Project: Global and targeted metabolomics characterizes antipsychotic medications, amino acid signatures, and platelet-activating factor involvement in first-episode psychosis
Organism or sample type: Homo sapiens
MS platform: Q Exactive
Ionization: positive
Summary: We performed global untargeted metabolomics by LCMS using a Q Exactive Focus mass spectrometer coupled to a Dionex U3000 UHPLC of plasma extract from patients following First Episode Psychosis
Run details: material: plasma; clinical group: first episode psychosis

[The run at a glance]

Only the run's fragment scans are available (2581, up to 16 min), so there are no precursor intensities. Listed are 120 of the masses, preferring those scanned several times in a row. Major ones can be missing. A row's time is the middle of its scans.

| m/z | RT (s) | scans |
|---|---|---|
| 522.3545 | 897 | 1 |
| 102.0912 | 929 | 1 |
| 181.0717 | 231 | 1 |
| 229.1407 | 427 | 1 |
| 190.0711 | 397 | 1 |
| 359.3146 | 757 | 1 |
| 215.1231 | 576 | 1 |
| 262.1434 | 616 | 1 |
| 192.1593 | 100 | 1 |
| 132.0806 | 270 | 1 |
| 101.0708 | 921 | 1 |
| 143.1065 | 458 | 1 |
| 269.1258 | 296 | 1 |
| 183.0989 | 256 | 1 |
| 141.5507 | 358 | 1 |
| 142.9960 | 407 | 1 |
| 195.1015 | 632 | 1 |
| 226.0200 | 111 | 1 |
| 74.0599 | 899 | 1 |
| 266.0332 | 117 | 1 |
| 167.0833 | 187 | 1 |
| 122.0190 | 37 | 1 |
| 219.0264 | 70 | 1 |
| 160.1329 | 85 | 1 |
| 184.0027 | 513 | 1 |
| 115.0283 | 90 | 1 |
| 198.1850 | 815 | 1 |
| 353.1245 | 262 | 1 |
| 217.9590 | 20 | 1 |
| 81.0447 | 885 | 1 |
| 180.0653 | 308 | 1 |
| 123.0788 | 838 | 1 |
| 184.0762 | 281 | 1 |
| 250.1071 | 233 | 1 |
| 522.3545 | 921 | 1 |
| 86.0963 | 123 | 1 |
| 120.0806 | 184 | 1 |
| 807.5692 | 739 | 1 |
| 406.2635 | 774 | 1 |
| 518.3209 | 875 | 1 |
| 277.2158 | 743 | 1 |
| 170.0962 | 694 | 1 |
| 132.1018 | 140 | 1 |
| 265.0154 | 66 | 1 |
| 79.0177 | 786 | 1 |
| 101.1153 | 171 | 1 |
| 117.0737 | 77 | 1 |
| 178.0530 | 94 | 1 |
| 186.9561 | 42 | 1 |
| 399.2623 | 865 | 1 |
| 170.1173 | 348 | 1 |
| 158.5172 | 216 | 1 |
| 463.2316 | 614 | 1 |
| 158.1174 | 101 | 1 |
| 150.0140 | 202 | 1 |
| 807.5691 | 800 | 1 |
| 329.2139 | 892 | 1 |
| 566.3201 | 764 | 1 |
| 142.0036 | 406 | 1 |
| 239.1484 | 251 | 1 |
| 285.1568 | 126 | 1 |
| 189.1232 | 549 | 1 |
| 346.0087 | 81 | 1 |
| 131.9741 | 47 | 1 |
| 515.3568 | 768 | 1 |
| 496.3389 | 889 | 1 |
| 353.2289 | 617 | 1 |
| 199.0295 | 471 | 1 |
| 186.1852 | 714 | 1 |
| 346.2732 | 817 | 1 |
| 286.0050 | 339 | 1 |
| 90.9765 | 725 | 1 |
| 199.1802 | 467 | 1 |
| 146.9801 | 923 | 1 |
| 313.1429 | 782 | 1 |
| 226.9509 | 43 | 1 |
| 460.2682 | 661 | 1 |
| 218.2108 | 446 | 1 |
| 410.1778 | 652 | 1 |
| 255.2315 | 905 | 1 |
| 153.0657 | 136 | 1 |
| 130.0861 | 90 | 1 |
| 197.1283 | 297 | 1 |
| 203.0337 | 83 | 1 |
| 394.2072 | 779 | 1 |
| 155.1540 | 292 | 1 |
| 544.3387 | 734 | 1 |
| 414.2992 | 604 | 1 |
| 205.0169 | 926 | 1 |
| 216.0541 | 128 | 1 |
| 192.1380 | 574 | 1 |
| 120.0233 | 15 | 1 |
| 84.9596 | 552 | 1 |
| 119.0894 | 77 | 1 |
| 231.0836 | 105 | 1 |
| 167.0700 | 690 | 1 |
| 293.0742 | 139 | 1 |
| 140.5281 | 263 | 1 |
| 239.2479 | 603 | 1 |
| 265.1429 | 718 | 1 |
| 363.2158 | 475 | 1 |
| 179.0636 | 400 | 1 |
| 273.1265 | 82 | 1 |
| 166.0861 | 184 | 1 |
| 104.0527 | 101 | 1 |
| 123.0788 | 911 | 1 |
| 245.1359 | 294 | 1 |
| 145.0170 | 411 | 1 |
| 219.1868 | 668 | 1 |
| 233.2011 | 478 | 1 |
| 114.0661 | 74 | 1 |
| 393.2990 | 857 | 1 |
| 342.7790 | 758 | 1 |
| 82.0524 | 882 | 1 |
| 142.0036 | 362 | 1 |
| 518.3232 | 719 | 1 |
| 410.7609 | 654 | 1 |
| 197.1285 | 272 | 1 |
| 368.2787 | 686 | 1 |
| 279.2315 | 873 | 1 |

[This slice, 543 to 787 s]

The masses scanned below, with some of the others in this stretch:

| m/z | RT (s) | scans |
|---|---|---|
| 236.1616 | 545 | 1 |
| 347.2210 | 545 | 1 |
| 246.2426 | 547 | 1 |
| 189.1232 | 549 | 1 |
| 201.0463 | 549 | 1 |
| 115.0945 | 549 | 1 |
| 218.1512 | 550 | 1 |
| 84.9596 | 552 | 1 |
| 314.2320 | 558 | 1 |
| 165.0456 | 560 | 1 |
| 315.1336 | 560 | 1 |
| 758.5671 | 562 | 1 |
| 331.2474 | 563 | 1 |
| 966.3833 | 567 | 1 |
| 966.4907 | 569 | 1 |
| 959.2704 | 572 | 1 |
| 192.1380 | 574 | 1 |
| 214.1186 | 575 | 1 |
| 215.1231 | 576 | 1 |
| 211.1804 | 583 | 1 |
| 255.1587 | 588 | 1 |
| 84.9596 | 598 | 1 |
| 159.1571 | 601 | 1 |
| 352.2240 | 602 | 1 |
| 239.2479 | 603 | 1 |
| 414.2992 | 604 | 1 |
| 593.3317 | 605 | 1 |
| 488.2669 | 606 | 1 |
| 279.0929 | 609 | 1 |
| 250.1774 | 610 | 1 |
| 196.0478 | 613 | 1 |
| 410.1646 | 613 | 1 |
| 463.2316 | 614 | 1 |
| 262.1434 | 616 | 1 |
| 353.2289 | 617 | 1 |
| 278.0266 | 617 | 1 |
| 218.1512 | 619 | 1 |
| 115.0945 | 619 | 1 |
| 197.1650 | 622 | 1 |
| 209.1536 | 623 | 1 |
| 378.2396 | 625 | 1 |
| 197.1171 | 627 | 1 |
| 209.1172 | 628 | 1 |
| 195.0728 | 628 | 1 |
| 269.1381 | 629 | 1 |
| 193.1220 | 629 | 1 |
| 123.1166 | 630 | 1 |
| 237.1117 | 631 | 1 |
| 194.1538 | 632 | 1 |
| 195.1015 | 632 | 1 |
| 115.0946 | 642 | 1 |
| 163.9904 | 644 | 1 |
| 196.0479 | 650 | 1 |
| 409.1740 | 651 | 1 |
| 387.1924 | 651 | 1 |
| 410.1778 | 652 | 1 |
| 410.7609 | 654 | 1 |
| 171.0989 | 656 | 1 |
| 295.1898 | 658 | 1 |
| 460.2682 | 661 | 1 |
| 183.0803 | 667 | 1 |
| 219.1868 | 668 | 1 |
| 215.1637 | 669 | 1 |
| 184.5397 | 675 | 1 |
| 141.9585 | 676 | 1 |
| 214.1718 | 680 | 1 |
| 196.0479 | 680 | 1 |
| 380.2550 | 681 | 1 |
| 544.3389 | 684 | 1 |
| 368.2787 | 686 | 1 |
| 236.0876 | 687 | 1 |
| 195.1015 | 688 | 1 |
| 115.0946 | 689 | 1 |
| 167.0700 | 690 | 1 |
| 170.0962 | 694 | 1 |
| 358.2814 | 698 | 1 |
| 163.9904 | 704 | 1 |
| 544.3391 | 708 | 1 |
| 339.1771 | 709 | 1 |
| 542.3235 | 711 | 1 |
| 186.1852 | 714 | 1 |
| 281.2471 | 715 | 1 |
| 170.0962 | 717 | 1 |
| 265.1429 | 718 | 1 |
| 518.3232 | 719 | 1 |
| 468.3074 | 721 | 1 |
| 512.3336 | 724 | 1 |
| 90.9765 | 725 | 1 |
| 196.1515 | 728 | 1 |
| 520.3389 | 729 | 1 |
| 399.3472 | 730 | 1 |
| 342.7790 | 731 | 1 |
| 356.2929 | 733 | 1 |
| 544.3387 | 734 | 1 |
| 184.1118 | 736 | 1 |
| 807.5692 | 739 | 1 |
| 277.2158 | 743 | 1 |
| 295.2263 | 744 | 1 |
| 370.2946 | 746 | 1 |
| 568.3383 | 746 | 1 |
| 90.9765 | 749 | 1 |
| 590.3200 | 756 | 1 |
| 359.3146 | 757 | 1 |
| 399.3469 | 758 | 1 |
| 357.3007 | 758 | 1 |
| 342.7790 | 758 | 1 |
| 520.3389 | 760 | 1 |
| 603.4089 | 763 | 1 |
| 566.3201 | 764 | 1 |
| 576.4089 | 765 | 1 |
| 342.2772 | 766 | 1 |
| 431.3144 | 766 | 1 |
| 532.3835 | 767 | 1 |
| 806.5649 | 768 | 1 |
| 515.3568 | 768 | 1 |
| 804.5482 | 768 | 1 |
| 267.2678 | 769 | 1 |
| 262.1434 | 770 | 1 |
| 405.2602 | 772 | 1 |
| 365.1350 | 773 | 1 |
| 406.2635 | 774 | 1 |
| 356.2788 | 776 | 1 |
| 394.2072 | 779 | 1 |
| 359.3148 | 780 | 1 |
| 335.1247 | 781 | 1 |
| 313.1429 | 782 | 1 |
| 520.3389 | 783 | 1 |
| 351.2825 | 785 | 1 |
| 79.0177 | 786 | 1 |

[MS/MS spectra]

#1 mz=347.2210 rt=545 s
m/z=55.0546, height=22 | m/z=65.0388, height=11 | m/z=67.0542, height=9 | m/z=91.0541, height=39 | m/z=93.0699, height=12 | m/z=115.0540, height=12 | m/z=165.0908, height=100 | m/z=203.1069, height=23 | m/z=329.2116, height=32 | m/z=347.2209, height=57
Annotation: Ion C21H31O4+, likely [M+H]+ of C21H30O4; structure open.
Fragment ions:
- 55.0546 C4H7+
- 65.0388 C5H5+
- 67.0542 C5H7+
- 91.0541 C7H7+
- 93.0699 C7H9+
- 115.0540 C9H7+
- 165.0908 C10H13O2+
- 203.1069 C13H15O2+
- 329.2116 C21H29O3+
- 347.2209 precursor
Possible structures for C21H30O4 [M+H]+ (probability):
- Cc1c(C)c2c(c(C)c1O)C=CC(C)(CCCC(C)CCC(=O)O)O2 (in silico): 0.11
- CC(=O)Oc1c(C)c(C)c2c(c1C)CCC(C)(CCCC1(C)CO1)O2: 0.07
- CCOC(=O)C(C)=CCCC1(C)CCc2c(C)c(O)c(C)c(C)c2O1: 0.06
- something else: 0.76

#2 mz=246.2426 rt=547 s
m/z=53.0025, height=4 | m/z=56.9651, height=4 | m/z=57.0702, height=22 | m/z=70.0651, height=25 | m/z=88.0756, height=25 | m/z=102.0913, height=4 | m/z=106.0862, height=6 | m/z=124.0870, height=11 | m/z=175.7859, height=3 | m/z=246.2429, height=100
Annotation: Composition C14H32NO2+; not identified further.
Fragment ions:
- 57.0702 C4H9+
- 246.2429 precursor

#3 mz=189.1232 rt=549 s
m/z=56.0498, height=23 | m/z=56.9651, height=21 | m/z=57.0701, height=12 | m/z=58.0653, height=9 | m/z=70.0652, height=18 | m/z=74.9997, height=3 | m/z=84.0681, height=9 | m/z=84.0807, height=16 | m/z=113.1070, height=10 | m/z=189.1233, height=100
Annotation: [M+H]+ of C8H16N2O3; best candidate, uncertain: 2-(2-piperazin-1-ylethoxy)acetic acid, O=C(O)COCCN1CCNCC1. Class: Diazinanes.
Fragment ions:
- 56.0498 C3H6N+
- 57.0701 C4H9+
- 58.0653 C3H8N+
- 70.0652 C4H8N+
- 84.0807 C5H10N+
- 113.1070 C6H13N2+
- 189.1233 precursor
Possible structures for C8H16N2O3 [M+H]+ (probability):
- 2-(2-piperazin-1-ylethoxy)acetic acid, O=C(O)COCCN1CCNCC1: 0.52
- something else: 0.48

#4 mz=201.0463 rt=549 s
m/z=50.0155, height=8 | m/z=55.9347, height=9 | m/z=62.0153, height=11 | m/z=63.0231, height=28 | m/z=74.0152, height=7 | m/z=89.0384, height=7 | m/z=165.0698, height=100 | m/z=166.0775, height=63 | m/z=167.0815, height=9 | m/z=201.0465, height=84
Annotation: Tentative composition C13H10Cl+.
Fragment ions:
- 63.0231 C5H3+
- 89.0384 C7H5+
- 165.0698 C13H9+
- 166.0775 C13H10+•
- 201.0465 precursor
Possible structures for C13H11ClO [M+H-H2O]+ (probability):
- 4-Chlorobenzhydrol, OC(c1ccccc1)c1ccc(Cl)cc1: 0.25
- (2-chlorophenyl)(phenyl)methanol, OC(c1ccccc1)c1ccccc1Cl: 0.10
- something else: 0.65

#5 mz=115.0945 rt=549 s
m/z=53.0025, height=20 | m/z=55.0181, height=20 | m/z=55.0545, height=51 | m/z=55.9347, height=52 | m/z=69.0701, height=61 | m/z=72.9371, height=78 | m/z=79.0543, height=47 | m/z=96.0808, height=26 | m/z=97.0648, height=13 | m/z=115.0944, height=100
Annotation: Composition C6H12NO+; not identified further. What was isolated is the M+1 isotope of that ion.

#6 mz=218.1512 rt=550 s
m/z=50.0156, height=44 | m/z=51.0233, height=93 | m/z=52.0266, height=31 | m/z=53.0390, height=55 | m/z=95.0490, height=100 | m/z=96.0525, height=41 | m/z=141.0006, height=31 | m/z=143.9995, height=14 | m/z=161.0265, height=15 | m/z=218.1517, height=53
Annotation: Tentative composition C12H21NNaO+. Another ion of the same compound would help confirm this.
Fragment ions:
- 50.0156 C4H2+•
- 51.0233 C4H3+
- 53.0390 C4H5+
- 95.0490 C6H7O+
- 218.1517 precursor

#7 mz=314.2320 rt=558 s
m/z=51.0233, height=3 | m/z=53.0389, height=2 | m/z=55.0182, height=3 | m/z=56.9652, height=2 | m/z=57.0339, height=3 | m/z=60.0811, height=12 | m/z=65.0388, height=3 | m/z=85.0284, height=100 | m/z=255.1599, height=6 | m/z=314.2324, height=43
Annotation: Lipid: CAR 10:1 (C17H31NO4, [M+H]+). Double-bond position and branching are not determined.
Fragment ions:
- 60.0811 C3H10N+
- 85.0284 C4H5O2+
- 255.1599 C14H23O4+
- 314.2324 precursor

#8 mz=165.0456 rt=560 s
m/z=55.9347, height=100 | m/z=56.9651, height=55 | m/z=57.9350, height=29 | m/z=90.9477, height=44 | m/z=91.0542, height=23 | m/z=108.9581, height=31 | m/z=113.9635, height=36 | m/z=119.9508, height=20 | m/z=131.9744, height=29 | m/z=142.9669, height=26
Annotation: By mass alone: 91.0542 C7H7+. Often a marker: 91.0542 (benzyl or tropylium); isomers are possible.

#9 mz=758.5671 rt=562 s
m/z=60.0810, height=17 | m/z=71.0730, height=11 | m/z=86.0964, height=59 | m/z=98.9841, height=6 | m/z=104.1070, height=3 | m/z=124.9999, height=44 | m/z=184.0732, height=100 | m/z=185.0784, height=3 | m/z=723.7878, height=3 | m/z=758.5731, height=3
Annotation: PC 34:2, C42H80NO8P, [M+H]+; phosphatidylcholine by its class-specific fragments. Sum composition; the individual chains are not resolved.
Fragment ions:
- 60.0810 C3H10N+
- 86.0964 C5H12N+
- 98.9841 H4O4P+
- 124.9999 C2H6O4P+
- 184.0732 C5H15NO4P+
- 758.5731 precursor

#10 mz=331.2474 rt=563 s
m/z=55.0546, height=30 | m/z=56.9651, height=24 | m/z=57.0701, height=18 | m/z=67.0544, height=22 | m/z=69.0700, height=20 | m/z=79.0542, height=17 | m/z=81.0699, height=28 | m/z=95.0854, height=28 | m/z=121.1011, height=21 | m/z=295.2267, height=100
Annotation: Ion C18H35O5+, likely [M+H]+ of C18H34O5; structure open.
Fragment ions:
- 55.0546 C4H7+
- 57.0701 C4H9+
- 67.0544 C5H7+
- 69.0700 C5H9+
- 79.0542 C6H7+
- 81.0699 C6H9+
- 95.0854 C7H11+
- 121.1011 C9H13+
- 295.2267 C18H31O3+

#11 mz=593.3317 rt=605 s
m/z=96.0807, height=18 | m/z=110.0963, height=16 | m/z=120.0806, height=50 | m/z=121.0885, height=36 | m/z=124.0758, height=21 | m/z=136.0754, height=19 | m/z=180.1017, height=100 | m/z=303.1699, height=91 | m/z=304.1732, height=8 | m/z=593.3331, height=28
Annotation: [M+H]+ of C33H44N4O6; best candidate, uncertain: Urobilinogen, CCC1=C(C)C(Cc2[nH]c(Cc3[nH]c(CC4NC(=O)C(C)=C4CC)c(C)c3CCC(=O)O)c(CCC(=O)O)c2C)NC1=O. Class: Tetrapyrroles and derivatives.
Fragment ions:
- 96.0807 C6H10N+
- 110.0963 C7H12N+
- 120.0806 C8H10N+
- 121.0885 C8H11N+•
- 124.0758 C7H10NO+
- 136.0754 C8H10NO+
- 180.1017 C10H14NO2+
- 303.1699 C17H23N2O3+
- 593.3331 precursor
Possible structures for C33H44N4O6 [M+H]+ (probability):
- Urobilinogen, CCC1=C(C)C(Cc2[nH]c(Cc3[nH]c(CC4NC(=O)C(C)=C4CC)c(C)c3CCC(=O)O)c(CCC(=O)O)c2C)NC1=O: 0.67
- CCC1=C(C)C(Cc2[nH]c(Cc3[nH]c(CC4NC(=O)C(CC)=C4C)c(C)c3CCC(=O)O)c(CCC(=O)O)c2C)NC1=O: 0.06
- something else: 0.27

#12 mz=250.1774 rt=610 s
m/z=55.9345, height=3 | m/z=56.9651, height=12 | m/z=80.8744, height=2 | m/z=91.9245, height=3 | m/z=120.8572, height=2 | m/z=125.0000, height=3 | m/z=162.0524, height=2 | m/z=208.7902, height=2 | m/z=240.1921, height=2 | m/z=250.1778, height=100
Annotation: Composition C13H25NNaO2+; not identified further. Another ion of the same compound would help confirm this.

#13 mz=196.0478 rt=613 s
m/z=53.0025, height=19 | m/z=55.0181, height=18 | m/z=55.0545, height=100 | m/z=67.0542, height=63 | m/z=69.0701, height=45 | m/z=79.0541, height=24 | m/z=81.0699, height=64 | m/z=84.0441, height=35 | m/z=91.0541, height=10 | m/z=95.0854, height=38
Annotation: By mass alone: 91.0541 C7H7+, 84.0441 C4H6NO+, 55.0181 C3H3O+. Often a marker: 84.0441 (glutamate or glutamine fragment); isomers are possible.

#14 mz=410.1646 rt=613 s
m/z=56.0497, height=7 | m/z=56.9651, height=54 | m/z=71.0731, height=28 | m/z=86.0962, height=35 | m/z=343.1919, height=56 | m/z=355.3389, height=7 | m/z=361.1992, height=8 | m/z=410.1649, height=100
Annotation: By mass alone: 86.0962 C5H12N+, 56.0497 C3H6N+. Often a marker: 86.0962 (leucine or isoleucine immonium); isomers are possible.

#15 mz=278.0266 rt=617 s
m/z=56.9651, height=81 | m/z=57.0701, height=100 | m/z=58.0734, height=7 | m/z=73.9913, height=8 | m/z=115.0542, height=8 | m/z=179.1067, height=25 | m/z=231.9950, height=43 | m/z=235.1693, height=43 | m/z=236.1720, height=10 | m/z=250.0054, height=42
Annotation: By mass alone: 57.0701 C4H9+.

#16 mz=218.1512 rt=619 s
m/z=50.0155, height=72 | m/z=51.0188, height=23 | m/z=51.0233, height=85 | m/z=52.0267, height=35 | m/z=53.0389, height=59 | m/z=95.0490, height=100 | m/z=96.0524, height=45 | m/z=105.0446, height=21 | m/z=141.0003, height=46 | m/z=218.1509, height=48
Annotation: Tentative composition C12H21NNaO+. Another ion of the same compound would help confirm this.
Fragment ions:
- 50.0155 C4H2+•
- 51.0233 C4H3+
- 53.0389 C4H5+
- 95.0490 C6H7O+
- 218.1509 precursor

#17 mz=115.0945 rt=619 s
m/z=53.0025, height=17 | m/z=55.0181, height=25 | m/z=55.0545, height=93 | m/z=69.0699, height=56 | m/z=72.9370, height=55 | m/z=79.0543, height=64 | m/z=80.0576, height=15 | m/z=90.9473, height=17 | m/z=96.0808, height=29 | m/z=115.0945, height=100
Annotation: [M+H]+ of C6H11NO; best candidate, uncertain: Caprolactam, OC1=NCCCCC1. What was isolated is the M+1 isotope of that ion.

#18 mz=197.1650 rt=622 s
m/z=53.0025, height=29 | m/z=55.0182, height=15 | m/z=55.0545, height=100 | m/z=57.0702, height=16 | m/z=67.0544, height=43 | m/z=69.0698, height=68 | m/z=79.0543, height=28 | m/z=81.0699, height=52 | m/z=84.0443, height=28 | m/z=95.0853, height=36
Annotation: Tentative composition C11H21N2O+.
Fragment ions:
- 53.0025 C3HO+
- 55.0182 C3H3O+
- 55.0545 C4H7+
- 57.0702 C4H9+
- 67.0544 C5H7+
- 69.0698 C5H9+
- 79.0543 C6H7+
- 81.0699 C6H9+
- 84.0443 C4H6NO+
- 95.0853 C7H11+

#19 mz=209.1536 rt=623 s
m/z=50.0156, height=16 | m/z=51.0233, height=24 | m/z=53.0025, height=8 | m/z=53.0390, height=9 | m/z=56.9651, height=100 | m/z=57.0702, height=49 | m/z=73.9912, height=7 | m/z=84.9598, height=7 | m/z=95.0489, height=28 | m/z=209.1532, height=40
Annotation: By mass alone: 57.0702 C4H9+, 53.0390 C4H5+, 51.0233 C4H3+.

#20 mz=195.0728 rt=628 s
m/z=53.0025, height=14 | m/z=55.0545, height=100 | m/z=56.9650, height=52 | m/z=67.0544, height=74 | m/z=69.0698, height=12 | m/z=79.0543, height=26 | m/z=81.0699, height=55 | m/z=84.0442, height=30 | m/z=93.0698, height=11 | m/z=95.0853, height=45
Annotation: By mass alone: 84.0442 C4H6NO+, 69.0698 C5H9+, 67.0544 C5H7+, 55.0545 C4H7+. Often a marker: 84.0442 (glutamate or glutamine fragment); isomers are possible.

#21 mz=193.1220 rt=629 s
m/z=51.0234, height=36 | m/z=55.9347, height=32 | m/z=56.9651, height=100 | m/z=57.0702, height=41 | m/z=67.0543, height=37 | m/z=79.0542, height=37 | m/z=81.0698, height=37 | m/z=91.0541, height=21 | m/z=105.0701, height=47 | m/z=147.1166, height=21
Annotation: Precursor loses CH2O2 to 147.1166. By mass alone: 147.1166 C11H15+, 105.0701 C8H9+, 91.0541 C7H7+, 81.0698 C6H9+, 79.0542 C6H7+, 67.0543 C5H7+, 57.0702 C4H9+, 51.0234 C4H3+. Often a marker: 91.0541 (benzyl or tropylium); isomers are possible.

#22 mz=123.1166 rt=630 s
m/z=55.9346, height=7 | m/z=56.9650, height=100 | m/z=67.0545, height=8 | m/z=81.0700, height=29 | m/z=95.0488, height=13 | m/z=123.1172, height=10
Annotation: Tentative composition C9H15+. This spectrum alone may not be enough to confirm it. Some main peaks are unassigned, so the spectrum may be mixed.

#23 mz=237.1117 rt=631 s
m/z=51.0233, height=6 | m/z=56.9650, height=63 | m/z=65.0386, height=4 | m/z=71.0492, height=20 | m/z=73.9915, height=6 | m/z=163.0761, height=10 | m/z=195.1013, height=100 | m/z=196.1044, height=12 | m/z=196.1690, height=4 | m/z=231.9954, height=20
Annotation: Ion C13H17O4+, likely [M+H]+ of C13H16O4; structure open.
Fragment ions:
- 51.0233 C4H3+
- 65.0386 C5H5+
- 71.0492 C4H7O+
- 163.0761 C10H11O2+
- 195.1013 C11H15O3+

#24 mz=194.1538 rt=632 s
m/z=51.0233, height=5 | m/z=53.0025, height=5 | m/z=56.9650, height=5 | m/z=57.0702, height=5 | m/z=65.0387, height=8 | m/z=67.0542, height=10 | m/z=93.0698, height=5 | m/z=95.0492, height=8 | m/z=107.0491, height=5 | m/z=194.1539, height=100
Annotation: Tentative composition C12H20NO+.
Fragment ions:
- 51.0233 C4H3+
- 53.0025 C3HO+
- 57.0702 C4H9+
- 65.0387 C5H5+
- 67.0542 C5H7+
- 93.0698 C7H9+
- 95.0492 C6H7O+
- 107.0491 C7H7O+
- 194.1539 precursor
Possible structures for C12H19NO [M+H]+ (probability):
- 1-azatricyclo[7.3.1.05,13]tridecan-2-one, O=C1CCC2CCCC3CCCN1C32: 0.21
- something else: 0.79

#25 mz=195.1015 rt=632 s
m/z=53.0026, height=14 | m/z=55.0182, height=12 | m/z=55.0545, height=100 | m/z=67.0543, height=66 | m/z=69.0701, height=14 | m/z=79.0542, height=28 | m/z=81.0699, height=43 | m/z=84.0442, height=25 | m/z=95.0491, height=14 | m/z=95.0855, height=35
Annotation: By mass alone: 95.0855 C7H11+, 81.0699 C6H9+, 79.0542 C6H7+, 69.0701 C5H9+, 67.0543 C5H7+, 55.0545 C4H7+, 55.0182 C3H3O+.

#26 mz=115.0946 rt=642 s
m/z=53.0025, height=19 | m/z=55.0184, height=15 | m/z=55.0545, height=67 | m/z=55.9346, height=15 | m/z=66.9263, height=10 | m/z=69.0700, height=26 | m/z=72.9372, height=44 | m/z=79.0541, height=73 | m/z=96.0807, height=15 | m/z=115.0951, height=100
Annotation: [M+H]+ of C6H11NO; best candidate, uncertain: Caprolactam, OC1=NCCCCC1. What was isolated is the M+1 isotope of that ion.

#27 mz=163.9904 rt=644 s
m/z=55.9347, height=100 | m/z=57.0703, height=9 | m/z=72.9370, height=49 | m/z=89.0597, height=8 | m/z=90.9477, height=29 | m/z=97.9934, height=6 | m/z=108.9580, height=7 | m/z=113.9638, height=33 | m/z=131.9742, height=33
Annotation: Reads as inorganic or metal-containing ion.

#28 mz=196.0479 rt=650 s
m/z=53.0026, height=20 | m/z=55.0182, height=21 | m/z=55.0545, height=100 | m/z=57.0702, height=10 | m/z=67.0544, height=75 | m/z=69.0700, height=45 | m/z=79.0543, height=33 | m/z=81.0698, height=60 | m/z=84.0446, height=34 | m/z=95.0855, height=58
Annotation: By mass alone: 84.0446 C4H6NO+, 55.0182 C3H3O+. Often a marker: 84.0446 (glutamate or glutamine fragment); isomers are possible.

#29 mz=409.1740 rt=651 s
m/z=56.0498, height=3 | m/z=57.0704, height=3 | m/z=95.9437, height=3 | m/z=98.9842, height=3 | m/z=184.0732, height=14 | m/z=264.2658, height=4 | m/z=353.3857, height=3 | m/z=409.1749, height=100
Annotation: By mass alone: 57.0704 C4H9+, 56.0498 C3H6N+.

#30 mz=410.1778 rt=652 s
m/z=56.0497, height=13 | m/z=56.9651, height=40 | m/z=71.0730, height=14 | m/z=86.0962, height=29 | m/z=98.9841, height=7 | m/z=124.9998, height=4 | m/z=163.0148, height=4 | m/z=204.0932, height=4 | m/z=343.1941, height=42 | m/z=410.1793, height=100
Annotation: By mass alone: 86.0962 C5H12N+, 56.0497 C3H6N+. Often a marker: 86.0962 (leucine or isoleucine immonium); isomers are possible.

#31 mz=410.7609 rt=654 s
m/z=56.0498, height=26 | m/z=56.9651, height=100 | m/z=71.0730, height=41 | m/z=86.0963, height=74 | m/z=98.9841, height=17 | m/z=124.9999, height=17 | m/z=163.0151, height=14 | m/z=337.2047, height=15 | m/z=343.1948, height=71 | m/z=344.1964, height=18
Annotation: By mass alone: 86.0963 C5H12N+, 56.0498 C3H6N+. Often a marker: 86.0963 (leucine or isoleucine immonium); isomers are possible.

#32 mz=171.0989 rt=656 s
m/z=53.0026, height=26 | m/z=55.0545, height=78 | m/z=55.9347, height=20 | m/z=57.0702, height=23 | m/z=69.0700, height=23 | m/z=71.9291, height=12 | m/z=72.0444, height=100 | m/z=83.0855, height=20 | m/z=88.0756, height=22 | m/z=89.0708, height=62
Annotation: By mass alone: 57.0702 C4H9+.

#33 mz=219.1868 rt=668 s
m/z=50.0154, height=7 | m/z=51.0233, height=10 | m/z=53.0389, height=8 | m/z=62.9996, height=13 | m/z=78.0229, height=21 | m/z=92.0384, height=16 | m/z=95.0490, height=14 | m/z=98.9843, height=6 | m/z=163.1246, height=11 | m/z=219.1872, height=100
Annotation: Likely Tributylphosphine oxide, CCCCP(=O)(CCCC)CCCC (C12H27OP, [M+H]+). Class: Organooxygen compounds.
Fragment ions:
- 62.9996 CH4OP+
- 163.1246 C8H20OP+ (*P(=O)(CCCC)CCCC)
- 219.1872 precursor
Possible structures for C12H27OP [M+H]+ (probability):
- Tributylphosphine oxide, CCCCP(=O)(CCCC)CCCC: 0.78
- 1-[bis(2-methylpropyl)phosphoryl]-2-methylpropane, CC(C)CP(=O)(CC(C)C)CC(C)C: 0.06
- something else: 0.16

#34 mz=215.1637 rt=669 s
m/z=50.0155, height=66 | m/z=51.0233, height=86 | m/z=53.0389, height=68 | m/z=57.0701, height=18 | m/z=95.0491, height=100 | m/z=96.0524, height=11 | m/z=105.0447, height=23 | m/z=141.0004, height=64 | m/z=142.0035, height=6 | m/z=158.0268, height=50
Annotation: Tentative composition C12H23O3+. This spectrum alone may not be enough to confirm it.
Fragment ions:
- 50.0155 C4H2+•
- 51.0233 C4H3+
- 53.0389 C4H5+
- 57.0701 C4H9+
- 95.0491 C6H7O+

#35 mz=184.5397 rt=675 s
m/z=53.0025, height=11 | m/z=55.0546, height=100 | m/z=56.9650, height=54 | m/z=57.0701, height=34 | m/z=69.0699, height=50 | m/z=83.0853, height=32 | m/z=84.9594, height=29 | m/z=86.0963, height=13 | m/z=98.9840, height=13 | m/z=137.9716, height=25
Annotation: Unknown.

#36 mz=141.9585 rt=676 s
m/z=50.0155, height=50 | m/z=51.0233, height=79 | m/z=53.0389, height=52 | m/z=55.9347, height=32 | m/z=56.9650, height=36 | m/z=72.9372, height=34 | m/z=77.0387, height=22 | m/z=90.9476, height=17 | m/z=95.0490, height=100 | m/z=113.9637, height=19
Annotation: Likely iron adduct ion: FeC3H4NO2+.

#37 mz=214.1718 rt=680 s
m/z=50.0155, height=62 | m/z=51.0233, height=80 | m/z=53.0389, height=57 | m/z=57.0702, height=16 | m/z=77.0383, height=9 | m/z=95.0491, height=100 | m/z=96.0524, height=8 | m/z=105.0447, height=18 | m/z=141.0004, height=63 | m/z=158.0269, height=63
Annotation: Not annotated.

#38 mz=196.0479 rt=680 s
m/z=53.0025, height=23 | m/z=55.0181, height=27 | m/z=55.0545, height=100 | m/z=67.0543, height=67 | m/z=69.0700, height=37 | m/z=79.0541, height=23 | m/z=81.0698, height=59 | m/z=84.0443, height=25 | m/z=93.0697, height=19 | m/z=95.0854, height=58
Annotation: By mass alone: 84.0443 C4H6NO+, 55.0181 C3H3O+. Often a marker: 84.0443 (glutamate or glutamine fragment); isomers are possible.

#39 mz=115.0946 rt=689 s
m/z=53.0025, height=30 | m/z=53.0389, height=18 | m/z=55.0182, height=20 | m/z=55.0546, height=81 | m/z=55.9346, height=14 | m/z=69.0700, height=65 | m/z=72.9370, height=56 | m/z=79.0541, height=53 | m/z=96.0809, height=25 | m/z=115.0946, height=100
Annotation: [M+H]+ of C6H11NO; best candidate, uncertain: Caprolactam, OC1=NCCCCC1. What was isolated is the M+1 isotope of that ion.

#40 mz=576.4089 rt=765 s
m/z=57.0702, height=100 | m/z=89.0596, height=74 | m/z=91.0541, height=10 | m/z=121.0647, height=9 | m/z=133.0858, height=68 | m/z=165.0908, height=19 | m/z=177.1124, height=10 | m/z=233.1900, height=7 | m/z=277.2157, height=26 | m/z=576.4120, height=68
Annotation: [M+NH4]+ of C30H54O9; best candidate, uncertain: Anapoe-X-114, CC(C)(C)CC(C)(C)c1ccc(OCCOCCOCCOCCOCCOCCOCCOCCO)cc1.
Fragment ions:
- 57.0702 C4H9+
- 89.0596 C4H9O2+
- 91.0541 C7H7+
- 121.0647 C8H9O+
- 133.0858 C6H13O3+
- 165.0908 C10H13O2+
- 177.1124 C8H17O4+
- 233.1900 C16H25O+
- 277.2157 C18H29O2+
- 576.4120 precursor
Possible structures for C30H54O9 [M+NH4]+ (probability):
- Anapoe-X-114, CC(C)(C)CC(C)(C)c1ccc(OCCOCCOCCOCCOCCOCCOCCOCCO)cc1: 0.51
- CCCCCCCCc1ccc(OCCOCCOCCOCCOCCOCCOCCOCCO)cc1: 0.11
- something else: 0.38

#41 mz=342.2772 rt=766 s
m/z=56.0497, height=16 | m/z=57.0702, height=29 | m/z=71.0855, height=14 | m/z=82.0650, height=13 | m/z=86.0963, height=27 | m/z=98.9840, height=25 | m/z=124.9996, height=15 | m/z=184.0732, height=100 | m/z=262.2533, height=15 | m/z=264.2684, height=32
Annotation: By mass alone: 86.0963 C5H12N+, 82.0650 C5H8N+, 71.0855 C5H11+, 57.0702 C4H9+, 56.0497 C3H6N+.

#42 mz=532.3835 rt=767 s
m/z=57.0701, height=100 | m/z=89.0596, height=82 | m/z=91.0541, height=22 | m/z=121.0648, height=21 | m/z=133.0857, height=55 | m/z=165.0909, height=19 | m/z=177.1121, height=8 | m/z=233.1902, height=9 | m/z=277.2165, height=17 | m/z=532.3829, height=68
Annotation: Likely CC(C)(C)CC(C)(C)c1ccc(OCCOCCOCCOCCOCCOCCOCCO)cc1 (C28H50O8, [M+NH4]+).
Fragment ions:
- 57.0701 C4H9+ (*C(C)(C)C)
- 91.0541 C7H7+
- 121.0648 C8H9O+
- 165.0909 C10H13O2+
- 233.1902 C16H25O+ (*CCOc1ccc(C(C)(C)CC(C)(C)C)cc1)
- 277.2165 C18H29O2+ (*CCOCCOc1ccc(C(C)(C)CC(C)(C)C)cc1)
- 532.3829 precursor
Possible structures for C28H50O8 [M+NH4]+ (probability):
- CC(C)(C)CC(C)(C)c1ccc(OCCOCCOCCOCCOCCOCCOCCO)cc1: 0.76
- something else: 0.24

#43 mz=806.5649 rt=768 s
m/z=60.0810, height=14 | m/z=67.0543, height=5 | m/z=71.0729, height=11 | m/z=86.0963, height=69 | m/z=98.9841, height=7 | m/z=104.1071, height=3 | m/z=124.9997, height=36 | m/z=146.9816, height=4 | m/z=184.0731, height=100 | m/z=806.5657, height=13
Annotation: Likely the lipid PC 38:6 (C46H80NO8P, [M+H]+).
Fragment ions:
- 60.0810 C3H10N+
- 67.0543 C5H7+
- 86.0963 C5H12N+
- 98.9841 H4O4P+
- 124.9997 C2H6O4P+
- 184.0731 C5H15NO4P+
- 806.5657 precursor

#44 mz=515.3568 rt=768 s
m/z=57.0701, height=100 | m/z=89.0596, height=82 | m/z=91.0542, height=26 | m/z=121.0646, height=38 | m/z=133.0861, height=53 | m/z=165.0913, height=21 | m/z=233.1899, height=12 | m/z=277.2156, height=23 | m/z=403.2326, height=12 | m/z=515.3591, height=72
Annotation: Appears at about the same time as scan 42, and the two masses fit one molecule, C28H50O8, as [M+NH4]+ there and [M+H]+ here. Likely CC(C)(C)CC(C)(C)c1ccc(OCCOCCOCCOCCOCCOCCOCCO)cc1 (C28H50O8, [M+H]+).
Fragment ions:
- 57.0701 C4H9+ (*C(C)(C)C)
- 91.0542 C7H7+
- 121.0646 C8H9O+
- 165.0913 C10H13O2+
- 233.1899 C16H25O+ (*CCOc1ccc(C(C)(C)CC(C)(C)C)cc1)
- 277.2156 C18H29O2+ (*CCOCCOc1ccc(C(C)(C)CC(C)(C)C)cc1)
- 403.2326 C20H35O8+ (*c1ccc(OCCOCCOCCOCCOCCOCCOCCO)cc1)
- 515.3591 precursor
Possible structures for C28H50O8 [M+H]+ (probability):
- CC(C)(C)CC(C)(C)c1ccc(OCCOCCOCCOCCOCCOCCOCCO)cc1: 0.73
- something else: 0.27

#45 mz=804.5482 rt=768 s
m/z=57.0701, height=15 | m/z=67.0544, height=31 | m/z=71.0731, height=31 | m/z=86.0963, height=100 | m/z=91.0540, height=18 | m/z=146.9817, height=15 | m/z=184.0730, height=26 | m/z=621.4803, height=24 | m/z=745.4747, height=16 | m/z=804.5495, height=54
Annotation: Precursor loses C3H9N to 745.4747. By mass alone: 91.0540 C7H7+, 86.0963 C5H12N+, 67.0544 C5H7+, 57.0701 C4H9+. Often a marker: 91.0540 (benzyl or tropylium); isomers are possible.

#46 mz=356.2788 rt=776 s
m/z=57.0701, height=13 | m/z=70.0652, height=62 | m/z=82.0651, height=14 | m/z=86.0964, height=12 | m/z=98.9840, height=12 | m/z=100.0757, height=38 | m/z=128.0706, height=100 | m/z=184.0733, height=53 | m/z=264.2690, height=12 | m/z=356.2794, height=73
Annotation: By mass alone: 86.0964 C5H12N+, 82.0651 C5H8N+, 70.0652 C4H8N+, 57.0701 C4H9+. Often a marker: 70.0652 (proline immonium); isomers are possible.

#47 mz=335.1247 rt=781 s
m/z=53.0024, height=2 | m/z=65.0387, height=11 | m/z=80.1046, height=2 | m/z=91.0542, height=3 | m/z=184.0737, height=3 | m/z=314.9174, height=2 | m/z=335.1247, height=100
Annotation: Tentatively Benzyl butyl phthalate, CCCCOC(=O)c1ccccc1C(=O)OCc1ccccc1 or a related isomer (C19H20O4, [M+Na]+).
Fragment ions:
- 53.0024 C3HO+
- 65.0387 C5H5+
- 91.0542 C7H7+
- 335.1247 precursor

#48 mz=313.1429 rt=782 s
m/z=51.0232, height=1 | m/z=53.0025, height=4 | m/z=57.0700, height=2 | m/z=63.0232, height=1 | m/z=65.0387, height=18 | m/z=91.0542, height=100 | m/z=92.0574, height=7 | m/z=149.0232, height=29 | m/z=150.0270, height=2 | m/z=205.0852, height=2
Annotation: Elutes with scan 47, and together they fit one molecule, C19H20O4, as [M+Na]+ there and [M+H]+ here. [M+H]+ of C19H20O4; probably Benzyl butyl phthalate, CCCCOC(=O)c1ccccc1C(=O)OCc1ccccc1 or a near isomer.
Fragment ions:
- 53.0025 C3HO+
- 65.0387 C5H5+
- 91.0542 C7H7+
- 149.0232 C8H5O3+

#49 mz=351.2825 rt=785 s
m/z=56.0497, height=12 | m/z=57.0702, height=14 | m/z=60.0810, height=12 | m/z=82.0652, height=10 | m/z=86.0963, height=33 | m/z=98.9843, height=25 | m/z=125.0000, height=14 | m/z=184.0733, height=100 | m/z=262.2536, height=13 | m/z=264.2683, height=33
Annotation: By mass alone: 86.0963 C5H12N+, 82.0652 C5H8N+, 60.0810 C3H10N+, 57.0702 C4H9+, 56.0497 C3H6N+.

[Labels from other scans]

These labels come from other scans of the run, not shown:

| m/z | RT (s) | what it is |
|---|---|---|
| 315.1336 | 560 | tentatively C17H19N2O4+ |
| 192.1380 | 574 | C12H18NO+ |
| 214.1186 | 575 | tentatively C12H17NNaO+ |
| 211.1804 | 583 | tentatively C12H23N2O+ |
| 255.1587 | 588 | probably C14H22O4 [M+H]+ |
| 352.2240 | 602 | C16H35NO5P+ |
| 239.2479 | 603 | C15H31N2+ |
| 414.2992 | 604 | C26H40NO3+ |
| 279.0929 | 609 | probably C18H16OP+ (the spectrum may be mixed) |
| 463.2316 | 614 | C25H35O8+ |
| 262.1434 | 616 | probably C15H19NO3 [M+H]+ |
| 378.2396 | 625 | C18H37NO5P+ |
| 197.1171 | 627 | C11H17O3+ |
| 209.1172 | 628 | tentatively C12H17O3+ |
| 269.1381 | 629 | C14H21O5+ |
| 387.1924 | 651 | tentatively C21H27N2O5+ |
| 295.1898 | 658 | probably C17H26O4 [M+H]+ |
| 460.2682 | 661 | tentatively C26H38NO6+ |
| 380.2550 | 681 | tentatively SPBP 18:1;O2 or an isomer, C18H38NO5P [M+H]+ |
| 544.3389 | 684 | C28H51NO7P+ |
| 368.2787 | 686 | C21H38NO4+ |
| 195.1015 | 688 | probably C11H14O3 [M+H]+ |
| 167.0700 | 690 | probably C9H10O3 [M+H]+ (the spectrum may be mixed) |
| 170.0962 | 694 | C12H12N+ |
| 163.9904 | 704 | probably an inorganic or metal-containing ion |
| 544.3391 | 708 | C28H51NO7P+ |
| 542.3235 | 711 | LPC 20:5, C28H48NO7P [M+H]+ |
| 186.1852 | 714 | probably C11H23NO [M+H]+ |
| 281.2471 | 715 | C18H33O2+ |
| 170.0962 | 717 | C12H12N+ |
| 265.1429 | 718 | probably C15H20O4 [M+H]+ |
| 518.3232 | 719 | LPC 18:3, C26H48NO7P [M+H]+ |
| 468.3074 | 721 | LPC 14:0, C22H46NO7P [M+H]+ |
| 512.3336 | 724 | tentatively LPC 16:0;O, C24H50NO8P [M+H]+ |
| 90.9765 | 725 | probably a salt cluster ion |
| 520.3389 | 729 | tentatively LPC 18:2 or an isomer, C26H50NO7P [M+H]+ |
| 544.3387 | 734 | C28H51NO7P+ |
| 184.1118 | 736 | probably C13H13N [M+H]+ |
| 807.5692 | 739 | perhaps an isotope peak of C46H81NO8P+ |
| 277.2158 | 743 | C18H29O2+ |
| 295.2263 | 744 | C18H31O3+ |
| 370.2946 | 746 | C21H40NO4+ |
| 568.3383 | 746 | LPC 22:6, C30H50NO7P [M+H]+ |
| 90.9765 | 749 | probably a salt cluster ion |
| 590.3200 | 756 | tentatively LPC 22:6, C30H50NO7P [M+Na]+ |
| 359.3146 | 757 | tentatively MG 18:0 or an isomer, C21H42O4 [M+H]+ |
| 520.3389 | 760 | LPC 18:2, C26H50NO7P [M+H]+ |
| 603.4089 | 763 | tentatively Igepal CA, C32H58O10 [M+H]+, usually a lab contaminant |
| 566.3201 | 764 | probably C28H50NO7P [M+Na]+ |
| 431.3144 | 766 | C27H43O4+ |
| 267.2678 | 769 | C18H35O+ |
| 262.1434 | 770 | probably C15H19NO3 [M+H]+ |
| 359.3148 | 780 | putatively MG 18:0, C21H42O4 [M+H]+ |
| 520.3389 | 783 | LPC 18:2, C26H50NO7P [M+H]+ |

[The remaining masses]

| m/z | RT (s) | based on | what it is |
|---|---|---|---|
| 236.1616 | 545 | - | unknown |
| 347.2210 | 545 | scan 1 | probably C21H30O4 [M+H]+ |
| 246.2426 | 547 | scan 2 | C14H32NO2+ |
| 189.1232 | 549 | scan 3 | tentatively 2-(2-piperazin-1-ylethoxy)acetic acid, C8H16N2O3 [M+H]+ |
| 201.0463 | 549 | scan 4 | tentatively C13H10Cl+ |
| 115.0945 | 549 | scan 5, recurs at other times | perhaps an isotope peak of C6H12NO+ (perhaps background, or a peak's tail) |
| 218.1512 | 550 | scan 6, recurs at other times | tentatively C12H21NNaO+ (perhaps background, or a peak's tail) |
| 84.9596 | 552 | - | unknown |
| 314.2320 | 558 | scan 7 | CAR 10:1, C17H31NO4 [M+H]+ |
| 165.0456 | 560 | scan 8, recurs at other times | unknown (perhaps background, or a peak's tail) |
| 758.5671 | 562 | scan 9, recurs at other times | PC 34:2, C42H80NO8P [M+H]+ (perhaps background, or a peak's tail) |
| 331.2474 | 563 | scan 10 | probably C18H34O5 [M+H]+ |
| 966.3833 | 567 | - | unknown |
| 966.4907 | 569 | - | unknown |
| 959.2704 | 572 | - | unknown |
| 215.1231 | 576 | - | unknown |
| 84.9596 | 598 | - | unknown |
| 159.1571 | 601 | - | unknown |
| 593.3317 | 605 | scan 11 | tentatively Urobilinogen, C33H44N4O6 [M+H]+ |
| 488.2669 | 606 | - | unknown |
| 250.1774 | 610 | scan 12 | probably C13H25NNaO2+ |
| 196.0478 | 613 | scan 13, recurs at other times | unknown (perhaps background, or a peak's tail) |
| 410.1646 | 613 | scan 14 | unknown |
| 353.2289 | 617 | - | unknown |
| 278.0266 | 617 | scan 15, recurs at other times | unknown (perhaps background, or a peak's tail) |
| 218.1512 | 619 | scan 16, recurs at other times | tentatively C12H21NNaO+ (perhaps background, or a peak's tail) |
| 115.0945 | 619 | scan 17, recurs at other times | perhaps an isotope peak of C6H12NO+ (perhaps background, or a peak's tail) |
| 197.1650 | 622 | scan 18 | tentatively C11H21N2O+ |
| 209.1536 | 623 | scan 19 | unknown |
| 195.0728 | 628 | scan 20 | unknown |
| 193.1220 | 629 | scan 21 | unknown |
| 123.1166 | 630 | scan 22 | tentatively C9H15+ (the spectrum may be mixed) |
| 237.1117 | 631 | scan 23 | probably C13H16O4 [M+H]+ |
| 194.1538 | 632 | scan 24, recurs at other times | tentatively C12H20NO+ (perhaps background, or a peak's tail) |
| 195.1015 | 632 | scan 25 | unknown |
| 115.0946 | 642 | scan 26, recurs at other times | perhaps an isotope peak of C6H12NO+ (perhaps background, or a peak's tail) |
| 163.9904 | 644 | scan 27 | probably an inorganic or metal-containing ion |
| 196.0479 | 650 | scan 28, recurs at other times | unknown (perhaps background, or a peak's tail) |
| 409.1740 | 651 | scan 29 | unknown |
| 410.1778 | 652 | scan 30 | unknown |
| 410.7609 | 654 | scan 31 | unknown |
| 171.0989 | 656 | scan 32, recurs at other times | unknown (perhaps background, or a peak's tail) |
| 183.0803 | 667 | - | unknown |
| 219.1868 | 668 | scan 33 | likely Tributylphosphine oxide, C12H27OP [M+H]+, usually a lab contaminant |
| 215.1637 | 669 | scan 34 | tentatively C12H23O3+ |
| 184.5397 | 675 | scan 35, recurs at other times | unknown (perhaps background, or a peak's tail) |
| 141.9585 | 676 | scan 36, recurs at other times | probably an iron adduct ion (perhaps background, or a peak's tail) |
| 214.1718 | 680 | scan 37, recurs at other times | unknown (perhaps background, or a peak's tail) |
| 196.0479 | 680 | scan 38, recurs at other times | unknown (perhaps background, or a peak's tail) |
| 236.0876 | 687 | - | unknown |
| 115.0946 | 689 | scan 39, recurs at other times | perhaps an isotope peak of C6H12NO+ (perhaps background, or a peak's tail) |
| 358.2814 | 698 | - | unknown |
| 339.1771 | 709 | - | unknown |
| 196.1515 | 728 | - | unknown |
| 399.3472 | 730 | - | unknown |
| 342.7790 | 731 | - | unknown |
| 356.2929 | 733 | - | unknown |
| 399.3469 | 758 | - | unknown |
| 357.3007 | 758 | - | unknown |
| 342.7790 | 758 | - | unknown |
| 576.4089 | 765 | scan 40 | tentatively Anapoe-X-114, C30H54O9 [M+NH4]+, usually a lab contaminant |
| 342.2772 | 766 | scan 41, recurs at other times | unknown (perhaps background, or a peak's tail) |
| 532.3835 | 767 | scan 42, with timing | probably [M+NH4]+ of the molecule that gives 515.3568 (C28H50O8), usually a lab contaminant |
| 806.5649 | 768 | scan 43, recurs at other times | likely PC 38:6, C46H80NO8P [M+H]+ (perhaps background, or a peak's tail) |
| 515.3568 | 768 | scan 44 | likely CC(C)(C)CC(C)(C)c1ccc(OCCOCCOCCOCCOCCOCCOCCO)cc1, C28H50O8 [M+H]+, usually a lab contaminant |
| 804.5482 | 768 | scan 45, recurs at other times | unknown (perhaps background, or a peak's tail) |
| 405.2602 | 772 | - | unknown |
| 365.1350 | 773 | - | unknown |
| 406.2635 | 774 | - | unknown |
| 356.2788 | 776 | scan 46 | unknown |
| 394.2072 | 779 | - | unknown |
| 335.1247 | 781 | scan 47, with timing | probably [M+Na]+ of the molecule that gives 313.1429 (likely Benzyl butyl phthalate or an isomer), usually a lab contaminant |
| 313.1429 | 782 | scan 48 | likely Benzyl butyl phthalate or an isomer, C19H20O4 [M+H]+, usually a lab contaminant |
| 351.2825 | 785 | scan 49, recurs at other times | unknown (perhaps background, or a peak's tail) |
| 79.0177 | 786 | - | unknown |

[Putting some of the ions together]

- At 768 s, 2 masses probably come from one molecule, likely CC(C)(C)CC(C)(C)c1ccc(OCCOCCOCCOCCOCCOCCOCCO)cc1 (C28H50O8), usually a lab contaminant: 515.3568 [M+H]+ and 532.3835 [M+NH4]+.
- At 782 s, 2 masses probably come from one molecule, likely Benzyl butyl phthalate or an isomer (C19H20O4), usually a lab contaminant: 313.1429 [M+H]+ and 335.1247 [M+Na]+.